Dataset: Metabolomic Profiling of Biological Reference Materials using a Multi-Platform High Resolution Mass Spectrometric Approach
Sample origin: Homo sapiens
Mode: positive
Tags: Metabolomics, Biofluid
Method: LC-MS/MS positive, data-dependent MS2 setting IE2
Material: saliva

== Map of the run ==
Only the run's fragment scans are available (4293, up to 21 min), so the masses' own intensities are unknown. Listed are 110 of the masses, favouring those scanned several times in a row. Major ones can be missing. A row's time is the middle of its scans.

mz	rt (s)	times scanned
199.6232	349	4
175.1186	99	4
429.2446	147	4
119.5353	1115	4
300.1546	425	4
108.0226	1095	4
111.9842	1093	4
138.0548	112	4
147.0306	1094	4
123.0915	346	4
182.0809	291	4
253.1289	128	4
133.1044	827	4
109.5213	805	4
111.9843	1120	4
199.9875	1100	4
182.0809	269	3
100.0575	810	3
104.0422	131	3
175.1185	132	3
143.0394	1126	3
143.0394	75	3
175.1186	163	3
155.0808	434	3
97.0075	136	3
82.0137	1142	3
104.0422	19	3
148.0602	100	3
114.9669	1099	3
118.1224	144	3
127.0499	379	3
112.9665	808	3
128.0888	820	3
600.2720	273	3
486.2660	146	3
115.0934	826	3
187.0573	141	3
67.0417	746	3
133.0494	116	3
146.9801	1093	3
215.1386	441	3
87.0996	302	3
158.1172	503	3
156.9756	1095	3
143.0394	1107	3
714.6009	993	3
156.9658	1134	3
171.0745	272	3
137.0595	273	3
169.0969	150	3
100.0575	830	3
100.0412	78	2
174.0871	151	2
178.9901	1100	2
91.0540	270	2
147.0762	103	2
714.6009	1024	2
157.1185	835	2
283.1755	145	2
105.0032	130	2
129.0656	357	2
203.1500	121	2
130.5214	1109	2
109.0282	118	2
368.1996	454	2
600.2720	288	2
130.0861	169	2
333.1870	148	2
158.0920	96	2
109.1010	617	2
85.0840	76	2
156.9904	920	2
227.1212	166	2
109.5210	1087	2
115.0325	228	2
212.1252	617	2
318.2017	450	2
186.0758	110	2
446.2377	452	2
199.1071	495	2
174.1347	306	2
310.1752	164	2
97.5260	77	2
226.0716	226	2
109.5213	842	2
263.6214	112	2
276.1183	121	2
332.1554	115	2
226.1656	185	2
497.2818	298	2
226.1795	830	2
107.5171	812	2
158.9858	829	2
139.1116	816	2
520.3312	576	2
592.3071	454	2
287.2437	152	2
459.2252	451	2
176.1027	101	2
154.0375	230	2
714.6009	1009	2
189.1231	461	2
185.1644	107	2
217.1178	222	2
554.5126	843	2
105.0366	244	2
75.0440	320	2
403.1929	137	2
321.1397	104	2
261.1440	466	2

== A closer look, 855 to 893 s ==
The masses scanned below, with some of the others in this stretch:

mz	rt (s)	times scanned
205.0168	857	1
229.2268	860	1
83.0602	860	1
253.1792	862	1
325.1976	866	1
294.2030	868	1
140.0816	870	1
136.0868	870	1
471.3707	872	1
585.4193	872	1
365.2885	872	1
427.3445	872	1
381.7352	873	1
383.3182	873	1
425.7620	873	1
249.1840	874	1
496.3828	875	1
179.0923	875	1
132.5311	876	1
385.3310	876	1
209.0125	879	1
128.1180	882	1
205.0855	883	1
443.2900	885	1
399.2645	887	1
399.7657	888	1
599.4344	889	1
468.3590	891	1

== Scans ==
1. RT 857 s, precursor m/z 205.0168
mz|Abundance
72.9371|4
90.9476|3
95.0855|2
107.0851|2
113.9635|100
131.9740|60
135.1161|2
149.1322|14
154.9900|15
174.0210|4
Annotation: Likely iron adduct ion: FeC7H9N4+.

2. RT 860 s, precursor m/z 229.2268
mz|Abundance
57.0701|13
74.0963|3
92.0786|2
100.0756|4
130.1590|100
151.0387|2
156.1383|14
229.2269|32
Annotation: C13H29N2O+; most likely C13H28N2O as [M+H]+. No structure assigned.
Candidates for C13H28N2O [M+H]+, with the chance of each: 1,1,3-tributylurea, CCCCNC(=O)N(CCCC)CCCC 28%; not listed 72%
Peaks: 57.0701: C4H9+; 130.1590: C8H20N+ (loss of C5H9NO); 156.1383: C9H18NO+ (loss of C4H11N); 229.2269: C13H29N2O+ precursor

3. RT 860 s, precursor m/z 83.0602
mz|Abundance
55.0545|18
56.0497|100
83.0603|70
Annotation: C4H7N2+; most likely C4H6N2 as [M+H]+. No structure assigned.
Candidates for C4H6N2 [M+H]+, with the chance of each: Fomepizole, Cc1cn[nH]c1 19%; 4-methylimidazole, Cc1cnc[nH]1 5%; N-methylpyrazole, Cn1cccn1 4%; 5-methyl-1H-pyrazole, Cc1ccn[nH]1 3%; 1-Methylimidazole, Cn1ccnc1 3%; not listed 66%
Peaks: 56.0497: C3H6N+ (loss of HCN); 83.0603: C4H7N2+ precursor

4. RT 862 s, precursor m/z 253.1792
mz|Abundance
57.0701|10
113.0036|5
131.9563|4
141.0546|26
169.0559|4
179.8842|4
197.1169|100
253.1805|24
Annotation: C15H25O3+; most likely C15H24O3 as [M+H]+. No structure assigned.
Peaks: 57.0701: C4H9+; 141.0546: C7H9O3+; 197.1169: C11H17O3+ (loss of C4H8); 253.1805: C15H25O3+ precursor

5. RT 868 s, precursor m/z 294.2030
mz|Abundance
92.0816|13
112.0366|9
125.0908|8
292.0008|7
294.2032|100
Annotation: Ion formula probably C15H29NNaO3+.

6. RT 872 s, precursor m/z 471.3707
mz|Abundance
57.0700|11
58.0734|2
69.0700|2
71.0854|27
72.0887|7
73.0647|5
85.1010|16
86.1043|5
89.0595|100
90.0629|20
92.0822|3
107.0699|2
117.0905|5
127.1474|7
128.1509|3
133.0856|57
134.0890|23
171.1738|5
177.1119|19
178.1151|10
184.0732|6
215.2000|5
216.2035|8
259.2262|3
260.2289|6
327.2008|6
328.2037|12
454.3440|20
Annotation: Mass differences fit NH3 to 454.3440. Low-mass fragments fit 133.0856 C6H13O3+, 127.1474 C9H19+, 117.0905 C6H13O2+, 89.0595 C4H9O2+, 85.1010 C6H13+, 73.0647 C4H9O+, 71.0854 C5H11+, 57.0700 C4H9+. Commonly read as 133.0856 (polyethylene glycol unit), 89.0595 (polyethylene glycol unit), though other structures fit. No confident formula. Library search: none.

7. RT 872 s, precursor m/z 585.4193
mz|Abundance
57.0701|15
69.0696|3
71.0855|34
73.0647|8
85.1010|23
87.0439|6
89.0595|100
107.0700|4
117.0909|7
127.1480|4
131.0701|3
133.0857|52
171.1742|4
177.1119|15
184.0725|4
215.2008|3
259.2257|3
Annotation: Composition C29H61O11+; not identified further.
Peaks: 57.0701: C4H9+; 71.0855: C5H11+; 73.0647: C4H9O+; 85.1010: C6H13+; 87.0439: C4H7O2+; 89.0595: C4H9O2+; 117.0909: C6H13O2+; 133.0857: C6H13O3+; 177.1119: C8H17O4+

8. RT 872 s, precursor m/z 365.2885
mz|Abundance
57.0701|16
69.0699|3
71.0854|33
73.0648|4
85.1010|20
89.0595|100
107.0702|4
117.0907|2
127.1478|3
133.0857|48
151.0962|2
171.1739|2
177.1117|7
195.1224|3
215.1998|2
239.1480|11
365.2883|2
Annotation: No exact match. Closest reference: Laureth-5, CCCCCCCCCCCCOCCOCCOCCOCCOCCO ([M+H]+ 407.3367), shifted by -42.0470 (-C3H6). 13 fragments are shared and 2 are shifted. Ion C19H41O6+, neutral C19H40O6. Probably C3H6 fewer (shorter chain); the site is not known. The scaffold is a hypothesis.
Peaks: 57.0701: C4H9+; 69.0699: C5H9+; 71.0854: C5H11+; 73.0648: C4H9O+; 85.1010: C6H13+; 89.0595: C4H9O2+; 117.0907: C6H13O2+; 127.1478: C9H19+; 133.0857: C6H13O3+; 151.0962: C6H15O4+; 177.1117: C8H17O4+; 195.1224: C8H19O5+; 239.1480: C10H23O6+; 365.2883: C19H41O6+ precursor

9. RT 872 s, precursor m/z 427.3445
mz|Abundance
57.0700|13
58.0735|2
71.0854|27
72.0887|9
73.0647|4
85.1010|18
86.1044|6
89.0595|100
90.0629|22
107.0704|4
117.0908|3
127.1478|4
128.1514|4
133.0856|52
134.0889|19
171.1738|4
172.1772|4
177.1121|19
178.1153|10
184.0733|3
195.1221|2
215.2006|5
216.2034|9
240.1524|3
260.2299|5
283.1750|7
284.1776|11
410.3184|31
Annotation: Mass differences fit NH3 to 410.3184. Low-mass fragments fit 133.0856 C6H13O3+, 89.0595 C4H9O2+, 85.1010 C6H13+, 71.0854 C5H11+, 57.0700 C4H9+. Commonly read as 133.0856 (polyethylene glycol unit), 89.0595 (polyethylene glycol unit), though other structures fit. No confident formula. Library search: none.

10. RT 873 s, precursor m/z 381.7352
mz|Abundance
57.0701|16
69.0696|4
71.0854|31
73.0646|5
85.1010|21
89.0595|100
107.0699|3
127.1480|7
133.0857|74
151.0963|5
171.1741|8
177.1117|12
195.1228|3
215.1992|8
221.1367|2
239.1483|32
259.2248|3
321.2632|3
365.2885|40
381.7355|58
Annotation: Low-mass fragments fit 171.1741 C11H23O+, 133.0857 C6H13O3+, 127.1480 C9H19+, 89.0595 C4H9O2+, 85.1010 C6H13+, 73.0646 C4H9O+, 71.0854 C5H11+, 57.0701 C4H9+. Commonly read as 133.0857 (polyethylene glycol unit), 89.0595 (polyethylene glycol unit), though other structures fit. No confident formula. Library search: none.

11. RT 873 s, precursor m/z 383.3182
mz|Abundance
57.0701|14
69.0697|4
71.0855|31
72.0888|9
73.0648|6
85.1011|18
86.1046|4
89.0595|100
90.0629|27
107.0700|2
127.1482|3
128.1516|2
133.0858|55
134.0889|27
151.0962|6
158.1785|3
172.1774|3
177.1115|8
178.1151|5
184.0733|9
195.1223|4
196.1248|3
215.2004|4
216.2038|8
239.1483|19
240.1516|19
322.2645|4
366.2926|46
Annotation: Mass differences fit NH3 to 366.2926. Low-mass fragments fit 133.0858 C6H13O3+, 89.0595 C4H9O2+, 85.1011 C6H13+, 73.0648 C4H9O+, 71.0855 C5H11+, 57.0701 C4H9+. Commonly read as 133.0858 (polyethylene glycol unit), 89.0595 (polyethylene glycol unit), though other structures fit. No confident formula. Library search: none.

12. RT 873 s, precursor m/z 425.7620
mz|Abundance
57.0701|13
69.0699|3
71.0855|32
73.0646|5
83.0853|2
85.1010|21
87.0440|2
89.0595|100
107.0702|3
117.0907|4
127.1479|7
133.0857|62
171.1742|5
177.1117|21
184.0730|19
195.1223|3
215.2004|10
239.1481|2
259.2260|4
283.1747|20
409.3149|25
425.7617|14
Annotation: Low-mass fragments fit 171.1742 C11H23O+, 133.0857 C6H13O3+, 127.1479 C9H19+, 89.0595 C4H9O2+, 85.1010 C6H13+, 71.0855 C5H11+, 57.0701 C4H9+. Commonly read as 133.0857 (polyethylene glycol unit), 89.0595 (polyethylene glycol unit), though other structures fit. No confident formula. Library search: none.

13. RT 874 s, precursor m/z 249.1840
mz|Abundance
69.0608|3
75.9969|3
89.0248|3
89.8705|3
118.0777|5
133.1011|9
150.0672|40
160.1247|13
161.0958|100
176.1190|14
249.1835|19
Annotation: C16H25O2+; most likely C16H24O2 as [M+H]+. No structure assigned.
Peaks: 133.1011: C10H13+; 150.0672: C9H10O2+•; 160.1247: C12H16+•; 161.0958: C11H13O+ (loss of C5H12O); 176.1190: C12H16O+•; 249.1835: C16H25O2+ precursor

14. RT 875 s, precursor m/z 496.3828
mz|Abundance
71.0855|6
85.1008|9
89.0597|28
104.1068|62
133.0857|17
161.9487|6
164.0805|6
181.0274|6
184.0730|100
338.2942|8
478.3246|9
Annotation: Low-mass fragments fit 133.0857 C6H13O3+, 104.1068 C5H14NO+, 89.0597 C4H9O2+, 85.1008 C6H13+, 71.0855 C5H11+. Commonly read as 133.0857 (polyethylene glycol unit), 104.1068 (choline), 89.0597 (polyethylene glycol unit), though other structures fit. No confident formula. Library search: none.

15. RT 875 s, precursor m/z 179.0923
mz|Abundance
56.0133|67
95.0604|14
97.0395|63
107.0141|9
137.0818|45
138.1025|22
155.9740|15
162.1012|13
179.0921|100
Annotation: Composition C8H11N4O+; not identified further.
Peaks: 56.0133: C2H2NO+; 95.0604: C5H7N2+ (loss of C3H4N2O); 97.0395: C4H5N2O+ (loss of C4H6N2); 137.0818: C6H9N4+ (loss of C2H2O); 179.0921: C8H11N4O+ precursor

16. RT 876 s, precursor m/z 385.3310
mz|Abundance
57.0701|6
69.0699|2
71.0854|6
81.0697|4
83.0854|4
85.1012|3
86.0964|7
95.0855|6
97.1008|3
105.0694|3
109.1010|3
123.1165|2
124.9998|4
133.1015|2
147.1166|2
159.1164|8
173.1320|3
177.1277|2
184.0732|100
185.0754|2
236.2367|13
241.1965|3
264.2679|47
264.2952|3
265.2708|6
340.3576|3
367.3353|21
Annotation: Low-mass fragments fit 159.1164 C12H15+, 95.0855 C7H11+, 86.0964 C5H12N+, 71.0854 C5H11+, 57.0701 C4H9+. No confident formula. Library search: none.

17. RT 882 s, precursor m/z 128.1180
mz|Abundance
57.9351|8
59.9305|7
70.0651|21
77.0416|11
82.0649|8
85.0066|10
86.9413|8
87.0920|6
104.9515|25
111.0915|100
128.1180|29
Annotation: Composition C6H14N3+; not identified further.
Peaks: 70.0651: C4H8N+ (loss of C2H6N2); 82.0649: C5H8N+ (loss of CH6N2); 87.0920: C4H11N2+ (loss of C2H3N); 111.0915: C6H11N2+ (loss of NH3); 128.1180: C6H14N3+ precursor

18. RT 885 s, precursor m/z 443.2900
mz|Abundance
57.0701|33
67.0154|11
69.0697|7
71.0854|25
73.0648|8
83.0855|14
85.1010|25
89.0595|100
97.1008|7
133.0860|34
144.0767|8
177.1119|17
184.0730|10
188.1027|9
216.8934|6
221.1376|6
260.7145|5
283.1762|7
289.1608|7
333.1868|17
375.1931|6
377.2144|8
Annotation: Low-mass fragments fit 144.0767 C5H10N3O2+, 133.0860 C6H13O3+, 97.1008 C7H13+, 89.0595 C4H9O2+, 85.1010 C6H13+, 83.0855 C6H11+, 73.0648 C4H9O+, 71.0854 C5H11+, 69.0697 C5H9+, 57.0701 C4H9+. Commonly read as 133.0860 (polyethylene glycol unit), 89.0595 (polyethylene glycol unit), though other structures fit. No confident formula. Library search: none.

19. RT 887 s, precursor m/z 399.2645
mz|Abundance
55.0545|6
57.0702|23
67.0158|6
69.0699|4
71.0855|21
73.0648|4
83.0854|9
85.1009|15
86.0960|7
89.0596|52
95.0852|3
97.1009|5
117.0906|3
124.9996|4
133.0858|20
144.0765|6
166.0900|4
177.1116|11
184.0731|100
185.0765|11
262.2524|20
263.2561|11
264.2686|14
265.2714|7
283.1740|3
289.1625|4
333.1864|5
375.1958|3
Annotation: Low-mass fragments fit 144.0765 C5H10N3O2+, 133.0858 C6H13O3+, 89.0596 C4H9O2+, 86.0960 C5H12N+, 85.1009 C6H13+, 83.0854 C6H11+, 71.0855 C5H11+, 57.0702 C4H9+, 55.0545 C4H7+. Commonly read as 133.0858 (polyethylene glycol unit), 89.0596 (polyethylene glycol unit), though other structures fit. No confident formula. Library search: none.

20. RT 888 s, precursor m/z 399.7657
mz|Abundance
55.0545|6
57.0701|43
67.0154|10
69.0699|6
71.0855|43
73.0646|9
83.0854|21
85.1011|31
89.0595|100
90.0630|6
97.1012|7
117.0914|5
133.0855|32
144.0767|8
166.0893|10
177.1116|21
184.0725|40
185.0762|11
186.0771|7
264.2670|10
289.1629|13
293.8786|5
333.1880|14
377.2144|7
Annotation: Low-mass fragments fit 144.0767 C5H10N3O2+, 133.0855 C6H13O3+, 117.0914 C6H13O2+, 97.1012 C7H13+, 89.0595 C4H9O2+, 85.1011 C6H13+, 83.0854 C6H11+, 73.0646 C4H9O+, 71.0855 C5H11+, 69.0699 C5H9+, 57.0701 C4H9+, 55.0545 C4H7+. Commonly read as 133.0855 (polyethylene glycol unit), 89.0595 (polyethylene glycol unit), though other structures fit. No confident formula. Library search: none.

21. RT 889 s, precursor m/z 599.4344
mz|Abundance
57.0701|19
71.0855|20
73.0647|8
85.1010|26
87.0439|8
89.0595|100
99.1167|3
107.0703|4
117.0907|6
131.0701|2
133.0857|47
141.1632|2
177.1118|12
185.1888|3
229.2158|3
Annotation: [M+H]+ of C30H62O11; a weak lead is CCCCCCCCCCOCCOCCOCCOCCOCCOCCOCCOCCOCCOCCO or something close to it.
Peaks: 57.0701: C4H9+; 71.0855: C5H11+; 73.0647: C4H9O+; 85.1010: C6H13+; 87.0439: C4H7O2+; 89.0595: C4H9O2+; 117.0907: C6H13O2+; 133.0857: C6H13O3+; 177.1118: C8H17O4+

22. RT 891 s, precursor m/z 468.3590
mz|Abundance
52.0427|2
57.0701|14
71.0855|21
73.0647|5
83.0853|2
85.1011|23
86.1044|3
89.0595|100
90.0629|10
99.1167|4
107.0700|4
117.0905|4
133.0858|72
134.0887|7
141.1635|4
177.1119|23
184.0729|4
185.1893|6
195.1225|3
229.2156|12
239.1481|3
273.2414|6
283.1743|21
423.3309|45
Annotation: Low-mass fragments fit 133.0858 C6H13O3+, 89.0595 C4H9O2+, 85.1011 C6H13+, 73.0647 C4H9O+, 71.0855 C5H11+, 57.0701 C4H9+. Commonly read as 133.0858 (polyethylene glycol unit), 89.0595 (polyethylene glycol unit), though other structures fit. No confident formula. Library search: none.

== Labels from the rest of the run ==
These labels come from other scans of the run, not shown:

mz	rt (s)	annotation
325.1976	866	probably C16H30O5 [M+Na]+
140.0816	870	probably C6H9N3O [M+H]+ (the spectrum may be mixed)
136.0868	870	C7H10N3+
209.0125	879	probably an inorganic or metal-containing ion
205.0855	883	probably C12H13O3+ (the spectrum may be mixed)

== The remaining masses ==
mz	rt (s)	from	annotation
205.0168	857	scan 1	probably an iron adduct ion
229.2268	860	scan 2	probably C13H28N2O [M+H]+
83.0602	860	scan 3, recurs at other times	probably C4H6N2 [M+H]+ (perhaps background, or a peak's tail)
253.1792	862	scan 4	probably C15H24O3 [M+H]+
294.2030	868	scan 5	tentatively C15H29NNaO3+
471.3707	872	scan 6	unlabelled
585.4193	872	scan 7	C29H61O11+
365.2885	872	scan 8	probably C19H40O6 [M+H]+
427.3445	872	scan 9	unlabelled
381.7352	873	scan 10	unlabelled
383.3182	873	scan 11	unlabelled
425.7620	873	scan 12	unlabelled
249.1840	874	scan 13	probably C16H24O2 [M+H]+
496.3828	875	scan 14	unlabelled
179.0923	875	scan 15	C8H11N4O+
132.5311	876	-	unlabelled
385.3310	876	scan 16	unlabelled
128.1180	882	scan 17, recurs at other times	C6H14N3+ (perhaps background, or a peak's tail)
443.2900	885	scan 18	unlabelled
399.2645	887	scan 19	unlabelled
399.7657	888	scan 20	unlabelled
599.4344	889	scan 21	tentatively CCCCCCCCCCOCCOCCOCCOCCOCCOCCOCCOCCOCCOCCO or an isomer, C30H62O11 [M+H]+, usually a lab contaminant
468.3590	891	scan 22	unlabelled